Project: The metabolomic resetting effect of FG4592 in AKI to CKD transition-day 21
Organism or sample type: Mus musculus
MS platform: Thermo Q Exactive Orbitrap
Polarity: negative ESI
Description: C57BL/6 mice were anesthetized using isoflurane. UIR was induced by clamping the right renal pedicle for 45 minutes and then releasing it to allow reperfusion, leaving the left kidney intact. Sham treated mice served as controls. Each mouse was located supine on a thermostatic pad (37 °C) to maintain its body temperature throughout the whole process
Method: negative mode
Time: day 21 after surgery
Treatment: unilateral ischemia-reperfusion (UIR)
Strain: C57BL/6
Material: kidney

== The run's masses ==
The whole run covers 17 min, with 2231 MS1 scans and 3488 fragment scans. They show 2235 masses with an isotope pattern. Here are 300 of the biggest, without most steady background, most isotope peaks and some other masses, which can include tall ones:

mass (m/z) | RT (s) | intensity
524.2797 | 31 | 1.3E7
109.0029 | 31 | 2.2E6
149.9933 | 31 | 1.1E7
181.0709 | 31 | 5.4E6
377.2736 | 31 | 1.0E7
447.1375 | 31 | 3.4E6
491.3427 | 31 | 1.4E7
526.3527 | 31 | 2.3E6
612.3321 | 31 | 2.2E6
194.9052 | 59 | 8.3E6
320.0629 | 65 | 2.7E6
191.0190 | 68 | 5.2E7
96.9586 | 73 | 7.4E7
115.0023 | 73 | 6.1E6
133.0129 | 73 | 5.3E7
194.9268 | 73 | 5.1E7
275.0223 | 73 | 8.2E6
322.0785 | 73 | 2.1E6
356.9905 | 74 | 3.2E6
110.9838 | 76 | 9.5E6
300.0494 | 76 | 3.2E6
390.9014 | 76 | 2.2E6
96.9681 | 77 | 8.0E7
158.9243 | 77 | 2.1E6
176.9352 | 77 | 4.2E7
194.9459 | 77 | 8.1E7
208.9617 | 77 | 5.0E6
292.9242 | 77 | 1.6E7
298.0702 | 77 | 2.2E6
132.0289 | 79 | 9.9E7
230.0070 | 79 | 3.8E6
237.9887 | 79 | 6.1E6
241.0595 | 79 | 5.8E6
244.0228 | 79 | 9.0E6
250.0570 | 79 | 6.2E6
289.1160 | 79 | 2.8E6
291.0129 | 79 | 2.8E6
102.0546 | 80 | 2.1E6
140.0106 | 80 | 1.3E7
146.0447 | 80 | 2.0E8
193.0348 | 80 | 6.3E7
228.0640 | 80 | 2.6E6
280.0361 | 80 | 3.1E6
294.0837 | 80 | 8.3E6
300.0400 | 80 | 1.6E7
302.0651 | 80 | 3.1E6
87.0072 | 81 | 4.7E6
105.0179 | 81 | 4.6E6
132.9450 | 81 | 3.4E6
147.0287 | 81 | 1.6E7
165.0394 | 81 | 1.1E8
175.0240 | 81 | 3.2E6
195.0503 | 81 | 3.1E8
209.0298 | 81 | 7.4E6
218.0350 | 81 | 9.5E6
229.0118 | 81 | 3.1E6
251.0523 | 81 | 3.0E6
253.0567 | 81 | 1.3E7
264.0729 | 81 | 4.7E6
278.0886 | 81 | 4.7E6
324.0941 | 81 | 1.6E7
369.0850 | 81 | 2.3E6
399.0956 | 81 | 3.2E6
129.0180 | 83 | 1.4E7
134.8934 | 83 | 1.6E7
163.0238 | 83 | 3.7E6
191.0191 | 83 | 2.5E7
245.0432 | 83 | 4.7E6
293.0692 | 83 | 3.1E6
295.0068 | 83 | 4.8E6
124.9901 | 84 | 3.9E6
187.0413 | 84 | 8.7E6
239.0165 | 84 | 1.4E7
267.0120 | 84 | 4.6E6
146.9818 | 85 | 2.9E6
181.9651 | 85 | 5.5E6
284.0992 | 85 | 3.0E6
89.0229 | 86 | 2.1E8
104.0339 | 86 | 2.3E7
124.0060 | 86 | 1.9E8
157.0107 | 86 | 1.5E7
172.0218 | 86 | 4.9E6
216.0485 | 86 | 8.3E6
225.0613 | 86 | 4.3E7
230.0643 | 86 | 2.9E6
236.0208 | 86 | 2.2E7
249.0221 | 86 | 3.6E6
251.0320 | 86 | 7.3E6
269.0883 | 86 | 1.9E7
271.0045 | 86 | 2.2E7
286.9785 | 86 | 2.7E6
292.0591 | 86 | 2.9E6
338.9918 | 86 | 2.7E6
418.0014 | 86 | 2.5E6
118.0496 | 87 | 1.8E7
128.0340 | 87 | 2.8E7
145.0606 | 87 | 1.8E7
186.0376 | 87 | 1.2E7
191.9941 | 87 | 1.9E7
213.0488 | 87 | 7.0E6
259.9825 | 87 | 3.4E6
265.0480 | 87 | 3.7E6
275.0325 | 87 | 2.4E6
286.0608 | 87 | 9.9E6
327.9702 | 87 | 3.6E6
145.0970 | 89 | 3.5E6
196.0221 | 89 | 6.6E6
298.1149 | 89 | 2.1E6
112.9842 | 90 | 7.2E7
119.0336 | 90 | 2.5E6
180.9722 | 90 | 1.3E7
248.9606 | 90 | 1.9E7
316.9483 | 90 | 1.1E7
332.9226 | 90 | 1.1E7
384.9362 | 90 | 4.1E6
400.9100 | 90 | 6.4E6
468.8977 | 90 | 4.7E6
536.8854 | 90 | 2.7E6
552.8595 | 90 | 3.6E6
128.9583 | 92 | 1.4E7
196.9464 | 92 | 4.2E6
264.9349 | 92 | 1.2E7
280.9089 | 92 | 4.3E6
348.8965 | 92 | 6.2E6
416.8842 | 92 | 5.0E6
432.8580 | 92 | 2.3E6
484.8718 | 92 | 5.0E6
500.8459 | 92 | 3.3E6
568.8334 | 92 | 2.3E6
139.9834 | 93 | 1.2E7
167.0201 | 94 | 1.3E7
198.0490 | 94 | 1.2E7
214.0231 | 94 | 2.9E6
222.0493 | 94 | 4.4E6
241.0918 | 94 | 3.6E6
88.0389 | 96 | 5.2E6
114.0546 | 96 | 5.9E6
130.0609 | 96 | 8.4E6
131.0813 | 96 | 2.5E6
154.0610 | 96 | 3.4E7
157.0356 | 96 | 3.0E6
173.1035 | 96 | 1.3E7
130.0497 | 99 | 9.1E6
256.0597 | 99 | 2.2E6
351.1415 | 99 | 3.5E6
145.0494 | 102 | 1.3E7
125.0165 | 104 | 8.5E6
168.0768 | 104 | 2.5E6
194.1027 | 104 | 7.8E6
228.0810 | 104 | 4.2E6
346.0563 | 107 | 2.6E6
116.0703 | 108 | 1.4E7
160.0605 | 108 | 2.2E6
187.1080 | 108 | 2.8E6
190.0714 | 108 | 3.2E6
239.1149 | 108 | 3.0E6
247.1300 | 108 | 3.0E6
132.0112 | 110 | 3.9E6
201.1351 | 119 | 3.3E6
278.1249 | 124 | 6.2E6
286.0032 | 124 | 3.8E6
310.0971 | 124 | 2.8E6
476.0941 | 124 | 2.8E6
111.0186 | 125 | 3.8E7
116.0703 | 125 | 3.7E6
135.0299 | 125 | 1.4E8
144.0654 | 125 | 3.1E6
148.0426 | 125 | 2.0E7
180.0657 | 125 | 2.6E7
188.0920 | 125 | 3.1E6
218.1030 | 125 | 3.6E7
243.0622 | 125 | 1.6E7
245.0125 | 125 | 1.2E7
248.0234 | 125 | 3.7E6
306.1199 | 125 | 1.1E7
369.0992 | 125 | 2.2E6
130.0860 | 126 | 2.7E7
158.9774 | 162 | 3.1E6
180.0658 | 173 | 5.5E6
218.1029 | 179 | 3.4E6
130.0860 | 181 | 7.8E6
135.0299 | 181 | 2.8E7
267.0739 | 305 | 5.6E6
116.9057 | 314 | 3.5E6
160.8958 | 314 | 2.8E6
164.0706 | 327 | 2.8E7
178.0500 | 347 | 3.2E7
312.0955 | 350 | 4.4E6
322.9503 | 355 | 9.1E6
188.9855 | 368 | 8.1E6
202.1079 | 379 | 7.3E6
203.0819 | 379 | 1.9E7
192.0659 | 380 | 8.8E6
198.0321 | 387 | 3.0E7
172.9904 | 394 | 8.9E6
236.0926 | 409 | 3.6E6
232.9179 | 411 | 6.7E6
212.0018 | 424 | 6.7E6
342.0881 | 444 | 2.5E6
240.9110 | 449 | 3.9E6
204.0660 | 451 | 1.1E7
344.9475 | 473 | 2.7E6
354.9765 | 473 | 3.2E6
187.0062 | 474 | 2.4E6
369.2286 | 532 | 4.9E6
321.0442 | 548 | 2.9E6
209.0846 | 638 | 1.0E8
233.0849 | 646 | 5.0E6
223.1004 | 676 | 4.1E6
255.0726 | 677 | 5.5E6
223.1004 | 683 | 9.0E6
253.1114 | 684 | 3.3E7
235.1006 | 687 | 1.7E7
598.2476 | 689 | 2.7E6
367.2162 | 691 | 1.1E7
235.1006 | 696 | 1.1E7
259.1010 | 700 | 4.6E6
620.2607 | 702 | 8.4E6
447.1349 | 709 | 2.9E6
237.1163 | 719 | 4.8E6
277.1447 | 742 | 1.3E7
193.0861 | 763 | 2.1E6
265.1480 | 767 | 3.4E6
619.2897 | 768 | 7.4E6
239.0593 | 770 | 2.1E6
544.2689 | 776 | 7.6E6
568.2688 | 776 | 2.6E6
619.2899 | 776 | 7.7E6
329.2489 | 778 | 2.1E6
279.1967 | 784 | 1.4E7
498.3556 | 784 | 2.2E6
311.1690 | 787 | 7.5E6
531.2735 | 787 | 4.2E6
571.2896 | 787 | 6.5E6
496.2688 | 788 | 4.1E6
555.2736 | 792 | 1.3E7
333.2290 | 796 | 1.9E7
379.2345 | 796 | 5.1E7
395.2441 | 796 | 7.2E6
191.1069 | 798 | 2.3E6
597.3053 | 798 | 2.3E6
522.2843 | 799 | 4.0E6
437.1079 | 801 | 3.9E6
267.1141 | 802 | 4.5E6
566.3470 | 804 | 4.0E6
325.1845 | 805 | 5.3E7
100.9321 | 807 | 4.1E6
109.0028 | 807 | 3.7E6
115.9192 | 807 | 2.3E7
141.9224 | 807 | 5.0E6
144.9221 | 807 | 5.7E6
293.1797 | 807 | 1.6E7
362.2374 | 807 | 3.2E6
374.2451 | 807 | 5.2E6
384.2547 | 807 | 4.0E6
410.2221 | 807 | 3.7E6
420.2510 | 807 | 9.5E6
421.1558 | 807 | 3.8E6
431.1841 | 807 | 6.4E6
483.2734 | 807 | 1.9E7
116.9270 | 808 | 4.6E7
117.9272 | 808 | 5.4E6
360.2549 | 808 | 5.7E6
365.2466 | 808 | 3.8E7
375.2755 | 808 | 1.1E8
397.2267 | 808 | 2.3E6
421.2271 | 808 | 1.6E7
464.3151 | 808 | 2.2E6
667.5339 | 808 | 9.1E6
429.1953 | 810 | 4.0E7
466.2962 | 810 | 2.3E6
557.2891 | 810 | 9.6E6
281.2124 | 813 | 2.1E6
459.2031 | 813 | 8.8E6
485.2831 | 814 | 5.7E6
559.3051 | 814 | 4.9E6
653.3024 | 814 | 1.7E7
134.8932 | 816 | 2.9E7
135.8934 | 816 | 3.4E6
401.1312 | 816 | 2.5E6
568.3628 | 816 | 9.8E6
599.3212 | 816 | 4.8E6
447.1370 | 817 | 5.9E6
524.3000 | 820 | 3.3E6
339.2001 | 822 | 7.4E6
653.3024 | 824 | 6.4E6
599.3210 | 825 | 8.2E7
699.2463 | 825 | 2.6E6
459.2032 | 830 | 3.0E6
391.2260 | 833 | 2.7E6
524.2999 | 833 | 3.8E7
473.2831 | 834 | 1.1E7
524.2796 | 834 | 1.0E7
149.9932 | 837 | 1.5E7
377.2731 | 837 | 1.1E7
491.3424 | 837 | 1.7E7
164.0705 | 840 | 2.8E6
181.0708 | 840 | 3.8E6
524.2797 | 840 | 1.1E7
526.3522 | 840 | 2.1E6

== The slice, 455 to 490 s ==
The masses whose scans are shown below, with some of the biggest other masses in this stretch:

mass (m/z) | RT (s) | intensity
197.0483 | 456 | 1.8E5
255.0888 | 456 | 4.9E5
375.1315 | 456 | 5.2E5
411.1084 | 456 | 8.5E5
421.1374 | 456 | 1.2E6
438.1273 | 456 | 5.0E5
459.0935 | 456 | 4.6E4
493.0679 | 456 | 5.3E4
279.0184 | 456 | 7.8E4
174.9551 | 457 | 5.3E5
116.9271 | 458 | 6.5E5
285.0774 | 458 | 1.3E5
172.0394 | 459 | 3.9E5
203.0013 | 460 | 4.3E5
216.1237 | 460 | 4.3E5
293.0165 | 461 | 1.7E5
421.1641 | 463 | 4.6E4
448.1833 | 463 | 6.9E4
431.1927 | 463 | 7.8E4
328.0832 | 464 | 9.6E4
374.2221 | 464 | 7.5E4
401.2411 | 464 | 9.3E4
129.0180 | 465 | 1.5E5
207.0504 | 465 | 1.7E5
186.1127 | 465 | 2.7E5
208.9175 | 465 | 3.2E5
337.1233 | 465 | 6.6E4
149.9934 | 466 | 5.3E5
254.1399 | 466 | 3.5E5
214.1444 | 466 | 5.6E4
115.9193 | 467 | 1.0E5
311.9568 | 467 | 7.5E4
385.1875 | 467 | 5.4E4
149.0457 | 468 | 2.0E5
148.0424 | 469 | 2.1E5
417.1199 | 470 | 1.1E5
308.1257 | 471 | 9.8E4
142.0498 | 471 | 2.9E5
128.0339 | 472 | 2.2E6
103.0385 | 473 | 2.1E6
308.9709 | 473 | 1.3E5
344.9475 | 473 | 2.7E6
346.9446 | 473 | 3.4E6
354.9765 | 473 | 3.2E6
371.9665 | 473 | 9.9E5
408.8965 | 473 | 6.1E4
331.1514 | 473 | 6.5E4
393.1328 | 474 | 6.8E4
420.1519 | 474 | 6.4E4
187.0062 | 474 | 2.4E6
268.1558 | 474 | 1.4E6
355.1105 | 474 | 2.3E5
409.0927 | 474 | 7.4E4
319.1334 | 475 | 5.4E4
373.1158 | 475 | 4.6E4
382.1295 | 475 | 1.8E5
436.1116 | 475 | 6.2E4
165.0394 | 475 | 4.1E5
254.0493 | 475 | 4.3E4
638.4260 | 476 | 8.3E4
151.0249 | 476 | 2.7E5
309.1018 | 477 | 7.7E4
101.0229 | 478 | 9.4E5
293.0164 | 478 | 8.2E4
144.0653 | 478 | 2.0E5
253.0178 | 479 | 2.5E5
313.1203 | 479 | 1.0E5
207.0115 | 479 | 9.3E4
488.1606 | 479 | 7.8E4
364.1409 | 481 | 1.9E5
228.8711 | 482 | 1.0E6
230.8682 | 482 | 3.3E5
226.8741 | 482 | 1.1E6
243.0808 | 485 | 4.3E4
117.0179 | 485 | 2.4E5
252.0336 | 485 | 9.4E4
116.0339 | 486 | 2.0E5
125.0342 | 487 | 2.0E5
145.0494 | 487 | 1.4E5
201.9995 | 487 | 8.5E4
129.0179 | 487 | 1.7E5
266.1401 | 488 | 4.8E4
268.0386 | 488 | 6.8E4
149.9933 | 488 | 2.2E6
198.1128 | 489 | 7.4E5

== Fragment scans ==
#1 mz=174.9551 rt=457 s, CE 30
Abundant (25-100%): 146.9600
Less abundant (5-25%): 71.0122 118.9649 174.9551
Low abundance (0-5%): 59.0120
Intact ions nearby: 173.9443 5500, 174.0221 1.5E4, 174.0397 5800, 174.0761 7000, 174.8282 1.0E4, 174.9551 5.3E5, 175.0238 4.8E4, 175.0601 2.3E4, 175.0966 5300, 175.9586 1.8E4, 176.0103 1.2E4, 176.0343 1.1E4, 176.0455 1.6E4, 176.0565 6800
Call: Reads as inorganic or metal-containing ion. Confidence 0.80.

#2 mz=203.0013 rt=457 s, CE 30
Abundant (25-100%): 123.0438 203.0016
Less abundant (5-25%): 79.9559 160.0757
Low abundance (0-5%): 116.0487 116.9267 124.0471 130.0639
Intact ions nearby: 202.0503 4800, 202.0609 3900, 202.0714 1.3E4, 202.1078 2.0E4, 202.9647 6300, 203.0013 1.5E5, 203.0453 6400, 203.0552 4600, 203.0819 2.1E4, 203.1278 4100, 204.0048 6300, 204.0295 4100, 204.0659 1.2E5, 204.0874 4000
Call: C7H7O5S-; most likely C7H8O5S as [M-H]-. No structure assigned. Confidence 0.93. Likely class: Organic sulfuric acids and derivatives. A better scan would help confirm this.
Ranked candidates for C7H8O5S [M-H]-: 2-Methoxyphenol sulfate, COc1ccccc1OS(=O)(=O)O 0.23; 3-Methoxyphenol sulfate, COc1cccc(OS(=O)(=O)O)c1 0.07; other 0.70

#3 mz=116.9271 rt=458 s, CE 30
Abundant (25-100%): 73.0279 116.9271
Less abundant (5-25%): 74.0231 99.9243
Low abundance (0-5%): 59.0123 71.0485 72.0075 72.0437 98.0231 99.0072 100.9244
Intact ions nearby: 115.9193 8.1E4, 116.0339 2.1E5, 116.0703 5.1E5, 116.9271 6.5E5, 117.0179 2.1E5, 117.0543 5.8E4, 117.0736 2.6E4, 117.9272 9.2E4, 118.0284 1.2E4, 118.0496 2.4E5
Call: No annotation.

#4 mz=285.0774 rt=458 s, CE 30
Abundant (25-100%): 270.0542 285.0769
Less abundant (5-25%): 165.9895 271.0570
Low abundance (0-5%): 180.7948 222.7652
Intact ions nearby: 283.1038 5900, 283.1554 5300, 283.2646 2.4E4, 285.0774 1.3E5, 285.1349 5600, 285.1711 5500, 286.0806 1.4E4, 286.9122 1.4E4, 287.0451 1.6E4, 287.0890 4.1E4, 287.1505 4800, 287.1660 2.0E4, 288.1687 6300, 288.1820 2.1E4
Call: Reads as iron adduct ion (FeC13H20NONa-). Confidence 0.64.

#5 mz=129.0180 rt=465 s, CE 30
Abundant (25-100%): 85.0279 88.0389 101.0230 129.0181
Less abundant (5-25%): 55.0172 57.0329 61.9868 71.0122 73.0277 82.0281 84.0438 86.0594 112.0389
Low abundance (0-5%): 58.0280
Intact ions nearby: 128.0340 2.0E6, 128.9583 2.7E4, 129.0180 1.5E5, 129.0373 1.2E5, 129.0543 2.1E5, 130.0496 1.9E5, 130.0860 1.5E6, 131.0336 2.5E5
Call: Best ion formula, uncertain: C5H5O4-. Possibly formed in the source. The spectrum may be mixed.

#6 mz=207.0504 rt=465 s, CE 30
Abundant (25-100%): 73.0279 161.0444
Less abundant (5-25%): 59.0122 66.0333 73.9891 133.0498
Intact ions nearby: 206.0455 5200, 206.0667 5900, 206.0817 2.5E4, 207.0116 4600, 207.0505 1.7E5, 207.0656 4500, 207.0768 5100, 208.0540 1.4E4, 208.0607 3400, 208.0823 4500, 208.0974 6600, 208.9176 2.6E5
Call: Ion formula C7H11O7-; adduct and structure open. Confidence 1.00.

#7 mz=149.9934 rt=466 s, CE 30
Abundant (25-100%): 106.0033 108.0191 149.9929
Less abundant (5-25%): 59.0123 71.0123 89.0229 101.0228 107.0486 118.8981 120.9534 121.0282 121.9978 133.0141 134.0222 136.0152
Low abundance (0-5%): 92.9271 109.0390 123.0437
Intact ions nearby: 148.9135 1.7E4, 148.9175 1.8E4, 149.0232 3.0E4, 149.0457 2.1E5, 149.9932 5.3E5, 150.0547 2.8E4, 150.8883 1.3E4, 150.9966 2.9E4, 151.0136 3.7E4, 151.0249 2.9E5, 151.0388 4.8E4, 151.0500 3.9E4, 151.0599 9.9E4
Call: Best ion formula, uncertain: C5N3O3-. A better scan would help confirm this.

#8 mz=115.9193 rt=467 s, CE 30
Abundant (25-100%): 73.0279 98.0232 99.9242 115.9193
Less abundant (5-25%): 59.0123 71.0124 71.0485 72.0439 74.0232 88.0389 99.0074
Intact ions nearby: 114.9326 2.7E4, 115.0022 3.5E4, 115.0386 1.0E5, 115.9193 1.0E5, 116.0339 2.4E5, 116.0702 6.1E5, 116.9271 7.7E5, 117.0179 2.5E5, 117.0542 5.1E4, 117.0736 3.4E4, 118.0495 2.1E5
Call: Unknown. The spectrum may be mixed.

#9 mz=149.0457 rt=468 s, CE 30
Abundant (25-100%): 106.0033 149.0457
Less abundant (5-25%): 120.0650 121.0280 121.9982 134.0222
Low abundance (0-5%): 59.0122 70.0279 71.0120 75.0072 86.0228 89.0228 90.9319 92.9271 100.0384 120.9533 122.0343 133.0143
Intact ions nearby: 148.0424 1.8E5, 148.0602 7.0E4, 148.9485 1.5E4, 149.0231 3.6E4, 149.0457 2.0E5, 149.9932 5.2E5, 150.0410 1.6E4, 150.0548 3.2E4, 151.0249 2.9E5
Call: Best ion formula, uncertain: C6H5N4O-. Confidence 0.64.

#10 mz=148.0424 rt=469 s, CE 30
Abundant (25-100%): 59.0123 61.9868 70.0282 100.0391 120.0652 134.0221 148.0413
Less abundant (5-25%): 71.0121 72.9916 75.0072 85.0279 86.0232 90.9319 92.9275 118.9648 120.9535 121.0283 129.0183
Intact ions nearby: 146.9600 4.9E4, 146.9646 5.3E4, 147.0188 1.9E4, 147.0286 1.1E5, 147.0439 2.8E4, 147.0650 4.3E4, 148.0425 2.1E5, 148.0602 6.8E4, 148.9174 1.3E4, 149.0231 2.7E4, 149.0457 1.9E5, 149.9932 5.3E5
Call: Neutral losses: CH4S to 100.0391. Small ions: 86.0232 C3H4NO2-, 71.0121 C3H3O2-, 70.0282 C3H4NO-, 59.0123 C2H3O2-.

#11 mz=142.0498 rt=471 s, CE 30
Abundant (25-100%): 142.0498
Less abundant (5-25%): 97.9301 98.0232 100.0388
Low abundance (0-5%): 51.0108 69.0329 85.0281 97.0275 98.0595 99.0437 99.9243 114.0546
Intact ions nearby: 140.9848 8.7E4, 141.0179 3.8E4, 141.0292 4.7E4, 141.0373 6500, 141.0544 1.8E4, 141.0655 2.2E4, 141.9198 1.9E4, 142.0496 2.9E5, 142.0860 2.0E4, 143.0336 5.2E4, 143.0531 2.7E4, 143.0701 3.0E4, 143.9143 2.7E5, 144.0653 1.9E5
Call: C6H8NO3-; most likely C6H9NO3 as [M-H]-. No structure assigned. Confidence 0.81.

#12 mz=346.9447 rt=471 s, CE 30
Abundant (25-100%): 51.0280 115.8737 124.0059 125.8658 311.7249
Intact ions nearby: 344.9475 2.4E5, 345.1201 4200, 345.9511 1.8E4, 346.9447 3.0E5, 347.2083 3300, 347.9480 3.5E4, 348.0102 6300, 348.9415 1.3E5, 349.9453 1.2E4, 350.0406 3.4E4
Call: Reads as inorganic or metal-containing ion. Confidence 0.65.

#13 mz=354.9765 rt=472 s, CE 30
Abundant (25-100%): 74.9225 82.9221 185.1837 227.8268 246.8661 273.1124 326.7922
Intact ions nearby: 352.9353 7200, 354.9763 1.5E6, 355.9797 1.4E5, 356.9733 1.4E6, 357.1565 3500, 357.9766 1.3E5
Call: Reads as inorganic or metal-containing ion. Confidence 0.65.

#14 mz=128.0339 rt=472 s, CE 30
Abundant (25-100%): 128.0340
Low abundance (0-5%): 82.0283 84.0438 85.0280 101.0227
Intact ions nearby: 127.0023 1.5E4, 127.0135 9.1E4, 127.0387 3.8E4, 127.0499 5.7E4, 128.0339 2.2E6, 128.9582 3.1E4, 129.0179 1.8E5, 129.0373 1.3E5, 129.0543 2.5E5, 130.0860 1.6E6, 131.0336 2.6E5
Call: Best ion formula, uncertain: C5H6NO3-. A better scan would help confirm this. Confidence 0.89.

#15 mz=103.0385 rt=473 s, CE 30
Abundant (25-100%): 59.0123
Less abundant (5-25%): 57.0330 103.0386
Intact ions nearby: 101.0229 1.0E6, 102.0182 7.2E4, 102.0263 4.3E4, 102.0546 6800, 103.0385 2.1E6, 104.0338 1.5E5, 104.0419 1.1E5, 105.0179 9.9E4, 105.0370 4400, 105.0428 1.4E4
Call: Ion formula C4H7O3-; adduct and structure open. A better scan would help confirm this. Confidence 0.98.

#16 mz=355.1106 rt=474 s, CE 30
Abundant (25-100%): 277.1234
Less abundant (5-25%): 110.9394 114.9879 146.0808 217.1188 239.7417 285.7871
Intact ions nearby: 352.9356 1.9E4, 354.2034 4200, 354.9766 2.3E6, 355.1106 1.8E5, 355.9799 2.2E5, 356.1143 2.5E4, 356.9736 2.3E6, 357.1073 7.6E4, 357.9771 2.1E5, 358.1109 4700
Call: Best ion formula, uncertain: C13H24ClN2O5S-. Another ion of the same compound would help confirm this. The spectrum may be mixed.

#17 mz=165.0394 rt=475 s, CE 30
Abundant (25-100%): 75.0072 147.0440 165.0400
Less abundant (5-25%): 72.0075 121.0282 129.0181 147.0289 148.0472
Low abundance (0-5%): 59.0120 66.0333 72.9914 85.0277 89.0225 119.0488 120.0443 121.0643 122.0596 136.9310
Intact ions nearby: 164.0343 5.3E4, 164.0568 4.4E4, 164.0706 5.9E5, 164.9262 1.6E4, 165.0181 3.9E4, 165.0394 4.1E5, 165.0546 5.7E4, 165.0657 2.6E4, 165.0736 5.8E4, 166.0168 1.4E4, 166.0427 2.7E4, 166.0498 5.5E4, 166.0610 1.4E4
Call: Ion formula C5H9O6-; adduct and structure open.

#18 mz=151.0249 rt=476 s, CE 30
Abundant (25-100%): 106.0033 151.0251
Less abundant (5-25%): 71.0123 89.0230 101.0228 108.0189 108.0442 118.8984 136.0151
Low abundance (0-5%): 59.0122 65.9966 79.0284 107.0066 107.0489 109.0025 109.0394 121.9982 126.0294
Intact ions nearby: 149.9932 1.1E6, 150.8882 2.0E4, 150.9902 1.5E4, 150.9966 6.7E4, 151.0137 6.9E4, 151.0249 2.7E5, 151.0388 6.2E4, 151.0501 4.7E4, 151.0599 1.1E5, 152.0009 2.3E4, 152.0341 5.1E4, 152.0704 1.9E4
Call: Ranked ion formulas (unconfirmed): C5H3N4O2- 0.71. Neutral losses: HNCO to 108.0189, CH3NO to 106.0033. Small ions: 71.0123 C3H3O2-, 59.0122 C2H3O2-. The spectrum may be mixed.

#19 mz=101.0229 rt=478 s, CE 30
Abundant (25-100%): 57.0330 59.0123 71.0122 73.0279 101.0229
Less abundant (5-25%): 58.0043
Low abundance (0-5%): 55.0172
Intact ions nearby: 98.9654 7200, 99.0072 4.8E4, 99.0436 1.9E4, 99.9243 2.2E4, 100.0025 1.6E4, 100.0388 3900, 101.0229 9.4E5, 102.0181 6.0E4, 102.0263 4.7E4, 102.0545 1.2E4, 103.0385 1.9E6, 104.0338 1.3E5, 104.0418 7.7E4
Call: Ion formula C4H5O3-; adduct and structure open. A better scan would help confirm this. Confidence 0.97.

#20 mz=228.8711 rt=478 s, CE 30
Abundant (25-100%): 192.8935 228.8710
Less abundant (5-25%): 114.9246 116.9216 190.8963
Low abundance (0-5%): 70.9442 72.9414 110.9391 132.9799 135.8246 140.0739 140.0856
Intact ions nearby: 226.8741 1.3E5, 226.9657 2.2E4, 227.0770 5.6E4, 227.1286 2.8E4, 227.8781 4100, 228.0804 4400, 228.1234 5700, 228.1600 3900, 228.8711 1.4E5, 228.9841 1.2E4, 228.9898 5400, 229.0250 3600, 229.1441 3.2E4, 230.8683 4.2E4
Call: Reads as inorganic or metal-containing ion. Confidence 0.80.

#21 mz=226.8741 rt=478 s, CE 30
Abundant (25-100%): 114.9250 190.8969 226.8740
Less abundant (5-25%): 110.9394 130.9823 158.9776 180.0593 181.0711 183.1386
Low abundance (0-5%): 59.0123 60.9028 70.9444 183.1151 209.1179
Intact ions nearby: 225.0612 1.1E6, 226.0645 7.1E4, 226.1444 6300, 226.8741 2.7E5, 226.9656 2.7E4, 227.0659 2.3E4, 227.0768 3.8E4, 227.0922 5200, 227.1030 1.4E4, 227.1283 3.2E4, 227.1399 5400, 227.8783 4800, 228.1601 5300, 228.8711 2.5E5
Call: Reads as inorganic or metal-containing ion. Confidence 0.80.

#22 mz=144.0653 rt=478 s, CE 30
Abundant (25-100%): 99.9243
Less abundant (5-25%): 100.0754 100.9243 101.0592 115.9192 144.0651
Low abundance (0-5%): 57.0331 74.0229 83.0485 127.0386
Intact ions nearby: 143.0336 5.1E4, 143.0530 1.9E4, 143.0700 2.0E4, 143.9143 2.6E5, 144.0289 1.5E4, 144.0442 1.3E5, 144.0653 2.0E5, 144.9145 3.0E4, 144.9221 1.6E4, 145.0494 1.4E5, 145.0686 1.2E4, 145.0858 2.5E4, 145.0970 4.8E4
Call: Ion formula C6H10NO3-; adduct and structure open. Some main peaks are unassigned, so the spectrum may be mixed. The spectrum may be mixed.

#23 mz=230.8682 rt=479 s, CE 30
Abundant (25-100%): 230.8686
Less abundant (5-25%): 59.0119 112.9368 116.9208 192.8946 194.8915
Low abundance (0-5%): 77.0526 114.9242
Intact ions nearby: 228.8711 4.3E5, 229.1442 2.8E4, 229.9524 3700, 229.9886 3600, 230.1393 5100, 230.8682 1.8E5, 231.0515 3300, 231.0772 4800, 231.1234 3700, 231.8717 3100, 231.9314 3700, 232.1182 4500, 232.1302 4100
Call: Reads as inorganic or metal-containing ion. Confidence 0.80.

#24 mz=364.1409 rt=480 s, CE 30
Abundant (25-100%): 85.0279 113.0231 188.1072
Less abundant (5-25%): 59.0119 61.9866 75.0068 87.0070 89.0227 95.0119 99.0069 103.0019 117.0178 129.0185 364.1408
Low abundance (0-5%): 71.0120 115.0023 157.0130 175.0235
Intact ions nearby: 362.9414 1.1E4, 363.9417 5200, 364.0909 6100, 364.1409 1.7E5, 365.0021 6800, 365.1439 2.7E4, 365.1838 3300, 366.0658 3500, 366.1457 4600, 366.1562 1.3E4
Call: Ranked ion formulas (unconfirmed): C15H26NO7S- 0.49; C18H22NO7- 0.19. Neutral losses: C6H8O6 to 188.1072. Small ions: 103.0019 C3H3O4-, 89.0227 C3H5O3-, 87.0070 C3H3O3-, 75.0068 C2H3O3-, 59.0119 C2H3O2-.

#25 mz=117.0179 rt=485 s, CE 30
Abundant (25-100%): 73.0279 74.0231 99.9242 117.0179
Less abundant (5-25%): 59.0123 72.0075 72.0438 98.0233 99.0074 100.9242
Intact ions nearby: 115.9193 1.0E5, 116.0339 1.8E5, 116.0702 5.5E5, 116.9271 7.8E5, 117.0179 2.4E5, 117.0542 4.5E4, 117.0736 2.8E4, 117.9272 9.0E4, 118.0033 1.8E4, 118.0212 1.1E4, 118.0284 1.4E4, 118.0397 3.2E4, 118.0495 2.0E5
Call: Neutral losses: CO2 to 73.0279. Small ions: 73.0279 C3H5O2-, 72.0075 C2H2NO2-, 59.0123 C2H3O2-. The spectrum may be mixed.

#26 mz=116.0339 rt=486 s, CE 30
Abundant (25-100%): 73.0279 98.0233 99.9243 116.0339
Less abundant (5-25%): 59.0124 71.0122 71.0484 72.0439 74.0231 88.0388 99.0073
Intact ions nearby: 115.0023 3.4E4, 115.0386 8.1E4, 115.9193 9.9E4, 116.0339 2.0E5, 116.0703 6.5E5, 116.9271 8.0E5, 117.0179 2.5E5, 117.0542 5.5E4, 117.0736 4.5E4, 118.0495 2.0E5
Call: Neutral losses: HNCO to 73.0279. Small ions: 74.0231 C2H4NO2-, 73.0279 C3H5O2-, 72.0439 C3H6NO-, 71.0122 C3H3O2-, 59.0124 C2H3O2-. The spectrum may be mixed.

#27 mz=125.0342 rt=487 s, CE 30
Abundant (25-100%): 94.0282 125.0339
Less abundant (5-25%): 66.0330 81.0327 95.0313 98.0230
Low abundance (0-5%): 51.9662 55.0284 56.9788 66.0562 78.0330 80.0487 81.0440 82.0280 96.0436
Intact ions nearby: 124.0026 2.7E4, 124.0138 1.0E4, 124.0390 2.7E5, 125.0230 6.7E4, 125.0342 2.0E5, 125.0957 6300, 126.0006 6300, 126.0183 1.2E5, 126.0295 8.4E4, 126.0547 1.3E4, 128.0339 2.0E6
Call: C5H5N2O2-; most likely C5H6N2O2 as [M-H]-. No structure assigned.

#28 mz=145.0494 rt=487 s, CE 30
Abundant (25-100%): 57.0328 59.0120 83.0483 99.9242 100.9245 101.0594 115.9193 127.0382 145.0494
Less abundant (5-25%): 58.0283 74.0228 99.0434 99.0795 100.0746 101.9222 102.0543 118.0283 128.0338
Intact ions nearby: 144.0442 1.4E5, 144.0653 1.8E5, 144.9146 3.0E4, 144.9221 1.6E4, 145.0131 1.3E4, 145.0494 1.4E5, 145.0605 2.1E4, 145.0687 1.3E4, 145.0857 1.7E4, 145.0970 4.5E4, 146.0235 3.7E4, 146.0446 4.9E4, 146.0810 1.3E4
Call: Best ion formula, uncertain: C6H9O4-. Another ion of the same compound would help confirm this. The spectrum may be mixed.

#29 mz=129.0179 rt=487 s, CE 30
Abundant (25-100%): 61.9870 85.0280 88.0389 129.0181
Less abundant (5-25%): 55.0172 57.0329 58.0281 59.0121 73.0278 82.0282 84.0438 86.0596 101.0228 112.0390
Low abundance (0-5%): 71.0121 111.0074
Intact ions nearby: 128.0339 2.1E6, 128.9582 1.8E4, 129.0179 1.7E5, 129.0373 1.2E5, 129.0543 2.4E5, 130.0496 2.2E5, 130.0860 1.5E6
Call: Best ion formula, uncertain: C5H5O4-. Possibly formed in the source. The spectrum may be mixed.

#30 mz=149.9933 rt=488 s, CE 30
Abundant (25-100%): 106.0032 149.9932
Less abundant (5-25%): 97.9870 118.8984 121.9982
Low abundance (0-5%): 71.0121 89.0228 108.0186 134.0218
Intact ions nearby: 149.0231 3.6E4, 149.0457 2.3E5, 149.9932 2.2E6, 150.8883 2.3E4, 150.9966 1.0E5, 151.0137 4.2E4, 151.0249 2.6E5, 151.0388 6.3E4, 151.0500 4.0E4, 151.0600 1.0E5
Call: C5N3O3-; most likely C5HN3O3 as [M-H]-. No structure assigned. Confidence 0.86.
Ranked candidates for C5HN3O3 [M-H]-: [1,3]oxazolo[5,4-d]pyrimidine-2,5-dione, O=C1N=CC2=NC(=O)OC2=N1 0.06; [1,2]oxazolo[3,4-d]pyridazine-3,7-dione, O=C1N=NC=C2C(=O)ON=C12 0.05; other 0.89

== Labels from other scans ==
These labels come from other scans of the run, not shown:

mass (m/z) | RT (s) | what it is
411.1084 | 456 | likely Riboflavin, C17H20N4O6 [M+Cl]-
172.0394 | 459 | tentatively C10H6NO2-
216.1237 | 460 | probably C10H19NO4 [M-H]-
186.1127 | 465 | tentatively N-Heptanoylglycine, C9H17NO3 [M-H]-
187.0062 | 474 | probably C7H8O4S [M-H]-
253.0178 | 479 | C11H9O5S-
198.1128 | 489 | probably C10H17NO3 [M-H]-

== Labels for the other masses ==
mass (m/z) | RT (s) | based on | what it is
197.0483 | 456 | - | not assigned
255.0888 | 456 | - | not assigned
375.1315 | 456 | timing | probably [M-H]- of the molecule that gives 411.1084 (likely Riboflavin)
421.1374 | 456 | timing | probably [M+HCOO]- of the molecule that gives 411.1084 (likely Riboflavin)
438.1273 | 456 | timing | probably [M+NO3]- of the molecule that gives 411.1084 (likely Riboflavin)
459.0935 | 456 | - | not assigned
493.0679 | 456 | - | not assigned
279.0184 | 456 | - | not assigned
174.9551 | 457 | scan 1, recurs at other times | probably an inorganic or metal-containing ion (perhaps background, or a peak's tail)
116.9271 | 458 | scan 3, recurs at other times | not assigned (perhaps background, or a peak's tail)
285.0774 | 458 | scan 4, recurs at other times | probably an iron adduct ion (perhaps background, or a peak's tail)
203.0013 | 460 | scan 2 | probably C7H8O5S [M-H]-
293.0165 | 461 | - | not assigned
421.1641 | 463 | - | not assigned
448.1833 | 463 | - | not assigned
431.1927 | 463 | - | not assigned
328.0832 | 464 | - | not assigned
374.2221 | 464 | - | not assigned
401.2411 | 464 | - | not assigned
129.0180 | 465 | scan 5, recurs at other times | tentatively C5H5O4- (the spectrum may be mixed) (perhaps background, or a peak's tail)
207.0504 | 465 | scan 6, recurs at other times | C7H11O7- (perhaps background, or a peak's tail)
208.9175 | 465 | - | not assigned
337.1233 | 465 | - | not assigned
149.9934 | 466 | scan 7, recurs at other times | tentatively C5N3O3- (perhaps background, or a peak's tail)
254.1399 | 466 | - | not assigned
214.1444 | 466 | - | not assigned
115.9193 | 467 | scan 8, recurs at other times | not assigned (perhaps background, or a peak's tail)
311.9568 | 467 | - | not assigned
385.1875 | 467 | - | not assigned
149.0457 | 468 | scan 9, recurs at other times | tentatively C6H5N4O- (perhaps background, or a peak's tail)
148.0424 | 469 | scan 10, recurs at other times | not assigned (perhaps background, or a peak's tail)
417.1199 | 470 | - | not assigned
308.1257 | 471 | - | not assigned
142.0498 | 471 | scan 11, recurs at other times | probably C6H9NO3 [M-H]- (perhaps background, or a peak's tail)
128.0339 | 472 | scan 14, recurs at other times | tentatively C5H6NO3- (perhaps background, or a peak's tail)
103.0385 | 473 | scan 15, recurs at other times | probably C4H7O3- (perhaps background, or a peak's tail)
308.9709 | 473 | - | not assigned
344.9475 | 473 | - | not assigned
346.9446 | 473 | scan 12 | probably an inorganic or metal-containing ion
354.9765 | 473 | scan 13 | probably an inorganic or metal-containing ion
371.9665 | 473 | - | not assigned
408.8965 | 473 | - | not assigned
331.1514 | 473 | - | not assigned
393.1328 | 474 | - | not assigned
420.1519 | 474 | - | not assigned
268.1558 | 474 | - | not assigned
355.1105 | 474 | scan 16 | tentatively C13H24ClN2O5S- (the spectrum may be mixed), which with 319.1334 and 382.1295 fits [M+Cl]- of C13H24N2O5S
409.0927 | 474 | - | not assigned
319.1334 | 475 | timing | probably [M-H]- of the molecule that gives 355.1105 (tentatively C13H24N2O5S)
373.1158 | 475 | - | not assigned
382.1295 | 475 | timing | probably [M+NO3]- of the molecule that gives 355.1105 (tentatively C13H24N2O5S)
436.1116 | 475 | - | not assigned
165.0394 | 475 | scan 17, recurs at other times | probably C5H9O6- (perhaps background, or a peak's tail)
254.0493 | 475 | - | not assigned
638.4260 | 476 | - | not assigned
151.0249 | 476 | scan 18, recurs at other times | not assigned (perhaps background, or a peak's tail)
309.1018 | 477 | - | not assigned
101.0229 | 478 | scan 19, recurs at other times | probably C4H5O3- (perhaps background, or a peak's tail)
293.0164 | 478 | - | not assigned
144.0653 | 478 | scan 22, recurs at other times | probably C6H10NO3- (the spectrum may be mixed) (perhaps background, or a peak's tail)
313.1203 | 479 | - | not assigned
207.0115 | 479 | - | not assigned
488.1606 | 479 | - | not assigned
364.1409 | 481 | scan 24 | not assigned
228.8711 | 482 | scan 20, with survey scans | probably an isotope peak of 226.8741
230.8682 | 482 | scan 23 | probably an inorganic or metal-containing ion
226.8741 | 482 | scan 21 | probably an inorganic or metal-containing ion
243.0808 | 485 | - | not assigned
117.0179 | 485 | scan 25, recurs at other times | not assigned (perhaps background, or a peak's tail)
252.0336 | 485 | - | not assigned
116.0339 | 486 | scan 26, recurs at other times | not assigned (perhaps background, or a peak's tail)
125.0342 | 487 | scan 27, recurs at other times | probably C5H6N2O2 [M-H]- (perhaps background, or a peak's tail)
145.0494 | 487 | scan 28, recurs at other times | tentatively C6H9O4- (the spectrum may be mixed) (perhaps background, or a peak's tail)
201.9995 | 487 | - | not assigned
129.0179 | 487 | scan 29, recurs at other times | tentatively C5H5O4- (the spectrum may be mixed) (perhaps background, or a peak's tail)
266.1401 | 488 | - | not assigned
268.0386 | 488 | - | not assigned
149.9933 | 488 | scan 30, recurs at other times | probably C5HN3O3 [M-H]- (perhaps background, or a peak's tail)

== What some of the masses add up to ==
- At 456 s, 4 masses probably come from one molecule, likely Riboflavin (C17H20N4O6): 411.1084 [M+Cl]-, 375.1315 [M-H]-, 421.1374 [M+HCOO]- and 438.1273 [M+NO3]-.
- At 474 s, 3 masses probably come from one molecule, C13H24N2O5S: 355.1105 [M+Cl]-, 319.1334 [M-H]- and 382.1295 [M+NO3]-.